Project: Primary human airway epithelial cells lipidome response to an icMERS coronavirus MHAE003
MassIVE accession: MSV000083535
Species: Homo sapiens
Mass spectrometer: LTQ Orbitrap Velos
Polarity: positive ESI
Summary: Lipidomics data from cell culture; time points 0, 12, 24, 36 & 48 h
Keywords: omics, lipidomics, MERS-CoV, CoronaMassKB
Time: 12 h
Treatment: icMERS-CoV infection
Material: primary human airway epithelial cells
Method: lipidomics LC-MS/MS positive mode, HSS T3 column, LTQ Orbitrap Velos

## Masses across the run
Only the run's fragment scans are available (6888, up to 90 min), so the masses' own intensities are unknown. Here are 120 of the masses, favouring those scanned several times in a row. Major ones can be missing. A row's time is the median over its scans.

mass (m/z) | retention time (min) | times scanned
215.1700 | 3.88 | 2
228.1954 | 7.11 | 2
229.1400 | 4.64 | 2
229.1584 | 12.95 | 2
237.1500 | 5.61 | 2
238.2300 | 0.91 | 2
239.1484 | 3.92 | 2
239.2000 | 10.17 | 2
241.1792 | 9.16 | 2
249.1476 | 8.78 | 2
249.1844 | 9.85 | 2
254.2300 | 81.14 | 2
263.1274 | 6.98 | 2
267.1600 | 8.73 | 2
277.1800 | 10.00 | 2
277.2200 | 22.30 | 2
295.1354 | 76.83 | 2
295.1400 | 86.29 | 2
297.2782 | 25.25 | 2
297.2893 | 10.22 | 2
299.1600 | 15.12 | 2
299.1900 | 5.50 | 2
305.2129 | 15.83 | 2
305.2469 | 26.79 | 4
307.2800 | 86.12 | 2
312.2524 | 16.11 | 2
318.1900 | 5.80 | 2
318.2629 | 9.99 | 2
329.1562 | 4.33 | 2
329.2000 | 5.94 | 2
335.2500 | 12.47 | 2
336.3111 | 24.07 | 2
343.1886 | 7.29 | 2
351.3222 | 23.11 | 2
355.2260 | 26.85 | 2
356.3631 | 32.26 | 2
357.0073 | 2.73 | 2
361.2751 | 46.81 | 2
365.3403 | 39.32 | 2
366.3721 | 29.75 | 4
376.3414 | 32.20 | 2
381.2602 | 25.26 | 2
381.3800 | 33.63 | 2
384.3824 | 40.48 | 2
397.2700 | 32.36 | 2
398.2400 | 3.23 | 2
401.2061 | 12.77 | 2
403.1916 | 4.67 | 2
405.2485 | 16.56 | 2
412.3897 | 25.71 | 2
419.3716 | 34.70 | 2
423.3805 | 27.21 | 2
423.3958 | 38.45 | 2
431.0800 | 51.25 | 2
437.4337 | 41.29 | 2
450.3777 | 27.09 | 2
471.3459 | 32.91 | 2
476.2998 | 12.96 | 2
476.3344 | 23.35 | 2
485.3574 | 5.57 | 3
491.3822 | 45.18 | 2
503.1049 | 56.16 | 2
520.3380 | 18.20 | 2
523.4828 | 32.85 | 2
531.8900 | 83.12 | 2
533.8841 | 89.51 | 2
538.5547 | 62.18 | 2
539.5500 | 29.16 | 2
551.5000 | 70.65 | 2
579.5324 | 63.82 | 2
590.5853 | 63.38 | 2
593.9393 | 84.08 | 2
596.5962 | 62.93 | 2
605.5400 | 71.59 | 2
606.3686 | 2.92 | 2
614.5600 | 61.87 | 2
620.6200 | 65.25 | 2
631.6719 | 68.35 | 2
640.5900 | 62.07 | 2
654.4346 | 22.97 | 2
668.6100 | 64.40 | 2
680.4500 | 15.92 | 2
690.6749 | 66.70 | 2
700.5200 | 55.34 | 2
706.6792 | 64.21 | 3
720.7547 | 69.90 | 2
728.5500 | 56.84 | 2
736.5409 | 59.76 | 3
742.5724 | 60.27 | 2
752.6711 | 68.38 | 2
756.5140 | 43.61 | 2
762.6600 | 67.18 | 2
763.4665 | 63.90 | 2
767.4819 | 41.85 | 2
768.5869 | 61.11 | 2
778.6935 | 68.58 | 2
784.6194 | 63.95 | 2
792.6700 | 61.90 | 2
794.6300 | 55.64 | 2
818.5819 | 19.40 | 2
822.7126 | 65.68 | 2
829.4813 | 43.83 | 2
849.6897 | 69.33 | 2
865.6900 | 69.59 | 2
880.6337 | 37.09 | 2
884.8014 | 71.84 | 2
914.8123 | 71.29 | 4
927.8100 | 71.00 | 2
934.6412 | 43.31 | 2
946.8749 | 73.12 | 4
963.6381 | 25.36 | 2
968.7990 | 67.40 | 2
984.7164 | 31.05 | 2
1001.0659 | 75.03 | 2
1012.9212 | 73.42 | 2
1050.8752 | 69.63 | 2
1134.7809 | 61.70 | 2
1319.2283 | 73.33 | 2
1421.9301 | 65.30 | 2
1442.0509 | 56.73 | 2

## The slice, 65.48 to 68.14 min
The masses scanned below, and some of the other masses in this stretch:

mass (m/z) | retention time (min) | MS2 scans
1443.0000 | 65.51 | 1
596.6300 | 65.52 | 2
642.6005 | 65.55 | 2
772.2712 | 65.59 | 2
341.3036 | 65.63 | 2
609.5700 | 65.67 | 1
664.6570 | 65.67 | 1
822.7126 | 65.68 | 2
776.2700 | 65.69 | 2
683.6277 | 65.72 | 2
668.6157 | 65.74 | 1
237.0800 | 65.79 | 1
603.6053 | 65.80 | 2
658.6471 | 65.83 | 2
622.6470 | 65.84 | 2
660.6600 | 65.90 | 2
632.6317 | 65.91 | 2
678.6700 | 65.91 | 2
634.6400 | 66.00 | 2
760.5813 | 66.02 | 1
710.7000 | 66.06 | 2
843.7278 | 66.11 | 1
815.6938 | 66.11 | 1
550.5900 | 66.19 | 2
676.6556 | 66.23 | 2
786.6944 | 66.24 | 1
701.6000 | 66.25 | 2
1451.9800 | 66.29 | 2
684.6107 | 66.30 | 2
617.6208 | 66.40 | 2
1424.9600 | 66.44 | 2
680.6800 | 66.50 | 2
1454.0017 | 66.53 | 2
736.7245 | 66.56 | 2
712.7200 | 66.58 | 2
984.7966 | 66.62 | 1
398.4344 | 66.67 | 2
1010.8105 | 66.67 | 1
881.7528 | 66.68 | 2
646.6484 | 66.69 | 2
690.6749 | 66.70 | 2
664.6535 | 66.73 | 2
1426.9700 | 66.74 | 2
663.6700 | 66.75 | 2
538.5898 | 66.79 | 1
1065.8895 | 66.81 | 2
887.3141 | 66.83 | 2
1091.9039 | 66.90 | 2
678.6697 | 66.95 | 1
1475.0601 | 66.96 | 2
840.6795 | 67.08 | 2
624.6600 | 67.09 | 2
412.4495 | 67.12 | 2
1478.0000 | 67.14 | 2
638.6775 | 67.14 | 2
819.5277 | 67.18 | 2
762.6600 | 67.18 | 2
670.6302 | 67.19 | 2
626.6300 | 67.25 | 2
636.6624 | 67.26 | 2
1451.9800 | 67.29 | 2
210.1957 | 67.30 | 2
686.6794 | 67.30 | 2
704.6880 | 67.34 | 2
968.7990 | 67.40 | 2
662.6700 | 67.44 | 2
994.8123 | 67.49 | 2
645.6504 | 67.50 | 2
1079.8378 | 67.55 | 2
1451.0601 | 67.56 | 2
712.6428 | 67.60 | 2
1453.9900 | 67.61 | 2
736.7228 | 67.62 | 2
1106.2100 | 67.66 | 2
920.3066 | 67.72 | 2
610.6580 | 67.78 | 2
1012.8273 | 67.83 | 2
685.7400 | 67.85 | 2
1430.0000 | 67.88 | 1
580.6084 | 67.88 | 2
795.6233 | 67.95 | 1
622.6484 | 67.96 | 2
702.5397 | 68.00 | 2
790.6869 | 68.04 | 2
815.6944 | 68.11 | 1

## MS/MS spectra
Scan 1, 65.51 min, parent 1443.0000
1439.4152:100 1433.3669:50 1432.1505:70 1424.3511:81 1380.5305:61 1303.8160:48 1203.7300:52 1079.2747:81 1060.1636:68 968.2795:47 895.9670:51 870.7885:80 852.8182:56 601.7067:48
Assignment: Ion formula probably C79H146NO17P2+. Much of the strong signal is not assigned to this ion.

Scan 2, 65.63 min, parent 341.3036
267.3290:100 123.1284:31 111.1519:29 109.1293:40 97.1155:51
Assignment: The ion is C21H41O3+. This scan alone may not settle the call. Much of the strong signal is not assigned to this ion.

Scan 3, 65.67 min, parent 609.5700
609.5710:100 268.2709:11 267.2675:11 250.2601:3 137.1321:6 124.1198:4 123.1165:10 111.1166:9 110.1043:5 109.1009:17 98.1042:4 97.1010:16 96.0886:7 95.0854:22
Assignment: Ion formula probably C39H75O4+. What was isolated is the M+2 isotope of that ion. (p = 0.71)

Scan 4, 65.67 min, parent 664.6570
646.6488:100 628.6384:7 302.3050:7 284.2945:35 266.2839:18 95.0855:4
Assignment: Neutral losses: H2O to 646.6488. Tentatively the lipid Cer 43:1;O2 (C43H85NO3, [M+H]+). (p = 0.60)

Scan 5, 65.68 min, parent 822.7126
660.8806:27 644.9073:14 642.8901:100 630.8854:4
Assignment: The ion is C50H96NO7+. This scan alone may not settle the call. Much of the strong signal is not assigned to this ion.

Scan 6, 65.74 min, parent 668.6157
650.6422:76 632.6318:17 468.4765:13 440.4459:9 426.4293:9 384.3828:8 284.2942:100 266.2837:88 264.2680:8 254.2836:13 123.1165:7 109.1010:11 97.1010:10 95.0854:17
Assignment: Ion formula probably C41H82NO5+. The call may need more than this one scan. (p = 0.50)

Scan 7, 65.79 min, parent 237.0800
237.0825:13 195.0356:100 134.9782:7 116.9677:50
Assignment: Reads as inorganic or metal-containing ion. (p = 0.93)

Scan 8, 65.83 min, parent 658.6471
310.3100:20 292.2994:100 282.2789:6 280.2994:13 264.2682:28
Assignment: The ion is C44H84NO2+. (p = 1.00) Class: Sphingolipids.

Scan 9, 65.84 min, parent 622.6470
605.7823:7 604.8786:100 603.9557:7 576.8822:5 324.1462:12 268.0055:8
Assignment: Ion formula probably C41H84NO2+. This scan alone may not settle the call.

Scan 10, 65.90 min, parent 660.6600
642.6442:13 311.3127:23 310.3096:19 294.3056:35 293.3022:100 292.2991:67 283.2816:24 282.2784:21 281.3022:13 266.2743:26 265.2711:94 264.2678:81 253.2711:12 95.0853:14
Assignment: [M+H-H2O]+ of Cer 44:1;O2, C44H87NO3 (rule-based lipid annotation). Sum composition; the individual chains are not resolved.

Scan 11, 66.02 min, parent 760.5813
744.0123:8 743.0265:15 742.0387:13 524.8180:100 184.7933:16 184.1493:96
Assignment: Ion formula probably C42H83NO8P+. This scan alone may not settle the call. Much of the strong signal is not assigned to this ion.

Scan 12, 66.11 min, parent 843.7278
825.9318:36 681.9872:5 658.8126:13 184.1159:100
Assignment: Ion formula probably C49H100N2O6P+. This scan alone may not settle the call. Much of the strong signal is not assigned to this ion.

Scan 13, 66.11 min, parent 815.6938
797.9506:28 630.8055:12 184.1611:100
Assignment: Ion formula probably C47H96N2O6P+. This scan alone may not settle the call. Much of the strong signal is not assigned to this ion.

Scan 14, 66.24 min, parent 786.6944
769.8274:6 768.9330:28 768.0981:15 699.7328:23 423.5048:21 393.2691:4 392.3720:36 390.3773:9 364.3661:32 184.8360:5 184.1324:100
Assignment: Ion formula probably C50H92NO5+. Much of the strong signal is not assigned to this ion.

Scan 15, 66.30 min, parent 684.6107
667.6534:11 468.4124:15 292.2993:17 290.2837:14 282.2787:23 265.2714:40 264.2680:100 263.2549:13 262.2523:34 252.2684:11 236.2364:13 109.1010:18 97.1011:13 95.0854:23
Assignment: The ion is C41H82NO6+. (p = 0.97)

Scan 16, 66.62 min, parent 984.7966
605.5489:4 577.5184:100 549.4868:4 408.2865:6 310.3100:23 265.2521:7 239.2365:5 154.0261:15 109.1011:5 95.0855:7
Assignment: Tentatively CCCCCCCCC=CCCCCCCCCCCCCCC(=O)OC(COC(=O)CCCCCCCCC)COP(=O)(O)OCCNC(=O)CCCCCCCCCCCCCCCCC or a related isomer (C57H110NO9P, [M+H]+). (p = 0.52) Class: Glycerophospholipids.

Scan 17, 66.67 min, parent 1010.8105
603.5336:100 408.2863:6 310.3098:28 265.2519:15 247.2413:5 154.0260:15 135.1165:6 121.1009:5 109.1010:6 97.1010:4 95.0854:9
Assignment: Likely formula C59H112NO9P ([M+H]+, ion C59H113NO9P+). (p = 0.91). Class: Glycerophospholipids.
Possible structures for C59H112NO9P [M+H]+ (probability):
  0.44 CCCCCCCCC=CCCCCCCCC(=O)OCC(COP(=O)(O)OCCNC(=O)CCCCCCCCCCCCCCCCC)OC(=O)CCCCCCCC=CCCCCCCCC
  0.56 not listed

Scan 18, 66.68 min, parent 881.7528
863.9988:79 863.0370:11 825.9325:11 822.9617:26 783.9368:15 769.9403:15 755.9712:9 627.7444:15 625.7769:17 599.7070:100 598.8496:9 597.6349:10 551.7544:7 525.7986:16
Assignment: Ion formula probably C57H101O6+. This scan alone may not settle the call.

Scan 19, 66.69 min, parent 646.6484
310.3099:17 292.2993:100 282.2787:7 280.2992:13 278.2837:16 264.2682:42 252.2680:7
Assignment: Cer 43:1;O2, C43H85NO3, [M+H-H2O]+; ceramide by its class-specific fragments. Only the total of carbons and double bonds is known.

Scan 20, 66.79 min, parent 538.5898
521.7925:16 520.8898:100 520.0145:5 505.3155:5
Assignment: Ion formula probably C36H76NO+.

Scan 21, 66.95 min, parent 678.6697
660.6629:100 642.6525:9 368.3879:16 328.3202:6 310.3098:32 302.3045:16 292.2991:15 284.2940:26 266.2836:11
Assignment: Likely formula C44H87NO3 ([M+H]+, ion C44H88NO3+). (p = 0.91) Class: Sphingolipids.

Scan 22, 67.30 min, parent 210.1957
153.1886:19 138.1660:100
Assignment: The ion is C12H24N3+. This scan alone may not settle the call. Much of the strong signal is not assigned to this ion.

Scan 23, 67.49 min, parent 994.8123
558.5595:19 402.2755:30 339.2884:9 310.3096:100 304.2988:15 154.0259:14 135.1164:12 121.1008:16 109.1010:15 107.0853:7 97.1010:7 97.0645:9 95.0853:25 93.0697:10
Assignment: Likely formula C59H112NO8P ([M+H]+, ion C59H113NO8P+). (p = 0.77)

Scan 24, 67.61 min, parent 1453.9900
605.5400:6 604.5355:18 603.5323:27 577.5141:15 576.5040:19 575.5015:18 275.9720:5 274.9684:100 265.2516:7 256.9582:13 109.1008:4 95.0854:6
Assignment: Ion formula probably C79H146NaO17P2+. What was isolated is the M+2 isotope of that ion. (p = 0.73)

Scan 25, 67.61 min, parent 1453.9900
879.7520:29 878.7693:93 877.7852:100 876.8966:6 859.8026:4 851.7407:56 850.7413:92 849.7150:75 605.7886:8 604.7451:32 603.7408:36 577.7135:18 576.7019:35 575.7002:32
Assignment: Ion formula probably C79H146NaO17P2+. What was isolated is the M+2 isotope of that ion.

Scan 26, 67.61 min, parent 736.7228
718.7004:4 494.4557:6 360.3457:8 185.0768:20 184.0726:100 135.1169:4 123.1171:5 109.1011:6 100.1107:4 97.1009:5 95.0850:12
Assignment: Fragments with one fitting formula: 109.1011 C8H13+, 95.0850 C7H11+. No formula scored well. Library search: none.

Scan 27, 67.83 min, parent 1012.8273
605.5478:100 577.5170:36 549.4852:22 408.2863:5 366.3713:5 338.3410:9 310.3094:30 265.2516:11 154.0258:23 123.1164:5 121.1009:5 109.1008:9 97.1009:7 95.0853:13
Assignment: Fragments with one fitting formula: 123.1164 C9H15+, 121.1009 C9H13+, 109.1008 C8H13+, 97.1009 C7H13+, 95.0853 C7H11+. No formula scored well. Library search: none.

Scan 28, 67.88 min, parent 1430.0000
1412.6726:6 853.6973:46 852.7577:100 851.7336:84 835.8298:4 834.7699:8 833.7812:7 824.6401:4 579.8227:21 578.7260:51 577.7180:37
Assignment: Ion formula probably C79H147O17P2+. This ion alone may not settle the call. Much of the strong signal is not assigned to this ion.

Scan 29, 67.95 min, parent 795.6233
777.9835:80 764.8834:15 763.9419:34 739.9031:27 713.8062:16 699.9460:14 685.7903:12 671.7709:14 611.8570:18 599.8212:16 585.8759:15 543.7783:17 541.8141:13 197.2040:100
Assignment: Ion formula probably C47H88O7P+. This ion alone may not settle the call.

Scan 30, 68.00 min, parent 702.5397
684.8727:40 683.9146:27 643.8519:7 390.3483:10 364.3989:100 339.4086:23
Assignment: The ion is C39H77NO7P+. This scan alone may not settle the call. Much of the strong signal is not assigned to this ion.

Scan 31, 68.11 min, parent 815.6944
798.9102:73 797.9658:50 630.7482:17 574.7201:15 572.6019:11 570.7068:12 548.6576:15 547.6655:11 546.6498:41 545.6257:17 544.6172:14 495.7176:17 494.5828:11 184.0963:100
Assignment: Ion formula probably C47H96N2O6P+. This scan alone may not settle the call.

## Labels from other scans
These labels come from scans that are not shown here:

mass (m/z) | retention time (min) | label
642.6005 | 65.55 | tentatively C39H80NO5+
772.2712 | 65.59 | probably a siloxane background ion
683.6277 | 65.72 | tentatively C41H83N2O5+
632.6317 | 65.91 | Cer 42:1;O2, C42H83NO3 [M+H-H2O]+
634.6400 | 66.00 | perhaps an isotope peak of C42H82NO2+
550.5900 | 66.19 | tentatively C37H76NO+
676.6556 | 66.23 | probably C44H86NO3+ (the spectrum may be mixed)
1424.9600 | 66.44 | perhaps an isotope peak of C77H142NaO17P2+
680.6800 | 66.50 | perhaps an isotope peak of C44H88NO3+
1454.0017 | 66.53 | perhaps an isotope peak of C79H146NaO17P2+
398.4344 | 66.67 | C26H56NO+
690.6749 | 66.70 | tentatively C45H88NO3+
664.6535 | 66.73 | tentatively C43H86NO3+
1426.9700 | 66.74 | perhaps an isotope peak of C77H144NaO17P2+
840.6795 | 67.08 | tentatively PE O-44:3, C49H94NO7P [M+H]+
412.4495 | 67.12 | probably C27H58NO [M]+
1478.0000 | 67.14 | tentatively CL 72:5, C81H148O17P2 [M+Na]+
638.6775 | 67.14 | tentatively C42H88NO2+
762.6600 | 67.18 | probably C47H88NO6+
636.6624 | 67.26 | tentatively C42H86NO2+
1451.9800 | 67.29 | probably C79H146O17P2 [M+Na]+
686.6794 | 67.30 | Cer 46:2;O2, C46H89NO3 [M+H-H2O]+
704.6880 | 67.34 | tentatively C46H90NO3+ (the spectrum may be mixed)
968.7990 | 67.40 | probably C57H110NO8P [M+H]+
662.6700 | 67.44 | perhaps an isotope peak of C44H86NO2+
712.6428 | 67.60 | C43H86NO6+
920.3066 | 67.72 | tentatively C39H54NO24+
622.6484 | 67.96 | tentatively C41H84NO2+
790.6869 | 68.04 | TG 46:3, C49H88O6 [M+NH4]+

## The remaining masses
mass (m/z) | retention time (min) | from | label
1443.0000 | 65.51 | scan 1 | tentatively C79H146NO17P2+ (the spectrum may be mixed)
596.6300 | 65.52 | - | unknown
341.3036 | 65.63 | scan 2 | probably C21H41O3+ (the spectrum may be mixed)
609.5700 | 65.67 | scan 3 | perhaps an isotope peak of C39H75O4+
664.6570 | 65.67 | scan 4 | tentatively Cer 43:1;O2, C43H85NO3 [M+H]+
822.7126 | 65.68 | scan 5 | probably C50H96NO7+ (the spectrum may be mixed)
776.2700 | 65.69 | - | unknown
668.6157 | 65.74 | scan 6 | tentatively C41H82NO5+
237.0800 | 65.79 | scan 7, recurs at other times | probably an inorganic or metal-containing ion (perhaps background, or a peak's tail)
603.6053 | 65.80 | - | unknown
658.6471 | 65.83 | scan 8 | C44H84NO2+
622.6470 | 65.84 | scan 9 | tentatively C41H84NO2+
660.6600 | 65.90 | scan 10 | Cer 44:1;O2, C44H87NO3 [M+H-H2O]+
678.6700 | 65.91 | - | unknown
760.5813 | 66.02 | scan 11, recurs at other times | tentatively C42H83NO8P+ (the spectrum may be mixed) (perhaps background, or a peak's tail)
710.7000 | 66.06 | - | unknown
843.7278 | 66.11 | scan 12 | tentatively C49H100N2O6P+ (the spectrum may be mixed)
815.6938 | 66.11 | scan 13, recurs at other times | tentatively C47H96N2O6P+ (the spectrum may be mixed) (perhaps background, or a peak's tail)
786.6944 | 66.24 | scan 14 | tentatively C50H92NO5+ (the spectrum may be mixed)
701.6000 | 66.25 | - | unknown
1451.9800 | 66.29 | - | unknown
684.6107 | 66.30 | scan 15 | C41H82NO6+
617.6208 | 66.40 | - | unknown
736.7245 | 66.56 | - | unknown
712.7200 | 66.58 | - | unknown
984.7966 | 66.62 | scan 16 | tentatively CCCCCCCCC=CCCCCCCCCCCCCCC(=O)OC(COC(=O)CCCCCCCCC)COP(=O)(O)OCCNC(=O)CCCCCCCCCCCCCCCCC or an isomer, C57H110NO9P [M+H]+
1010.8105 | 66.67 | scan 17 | probably C59H112NO9P [M+H]+
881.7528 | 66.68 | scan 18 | tentatively C57H101O6+
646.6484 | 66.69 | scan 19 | Cer 43:1;O2, C43H85NO3 [M+H-H2O]+
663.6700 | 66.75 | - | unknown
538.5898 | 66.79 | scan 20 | tentatively C36H76NO+
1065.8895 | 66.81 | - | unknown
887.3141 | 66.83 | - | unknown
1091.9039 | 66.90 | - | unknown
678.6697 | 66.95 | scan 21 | probably C44H87NO3 [M+H]+
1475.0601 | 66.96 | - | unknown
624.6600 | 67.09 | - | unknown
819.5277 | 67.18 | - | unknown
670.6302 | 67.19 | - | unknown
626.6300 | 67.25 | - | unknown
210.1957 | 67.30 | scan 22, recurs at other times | probably C12H24N3+ (the spectrum may be mixed) (perhaps background, or a peak's tail)
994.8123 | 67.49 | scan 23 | probably C59H112NO8P [M+H]+
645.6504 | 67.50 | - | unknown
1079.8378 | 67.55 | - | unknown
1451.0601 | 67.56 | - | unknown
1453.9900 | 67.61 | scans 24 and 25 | perhaps an isotope peak of C79H146NaO17P2+
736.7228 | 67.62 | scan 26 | unknown
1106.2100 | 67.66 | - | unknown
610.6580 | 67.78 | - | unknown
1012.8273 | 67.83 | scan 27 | unknown
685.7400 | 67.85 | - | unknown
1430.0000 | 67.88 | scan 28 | tentatively C79H147O17P2+ (the spectrum may be mixed)
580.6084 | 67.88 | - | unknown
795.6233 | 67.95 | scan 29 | tentatively C47H88O7P+
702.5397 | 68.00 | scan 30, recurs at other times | probably C39H77NO7P+ (the spectrum may be mixed) (perhaps background, or a peak's tail)
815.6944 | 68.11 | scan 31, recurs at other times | tentatively C47H96N2O6P+ (perhaps background, or a peak's tail)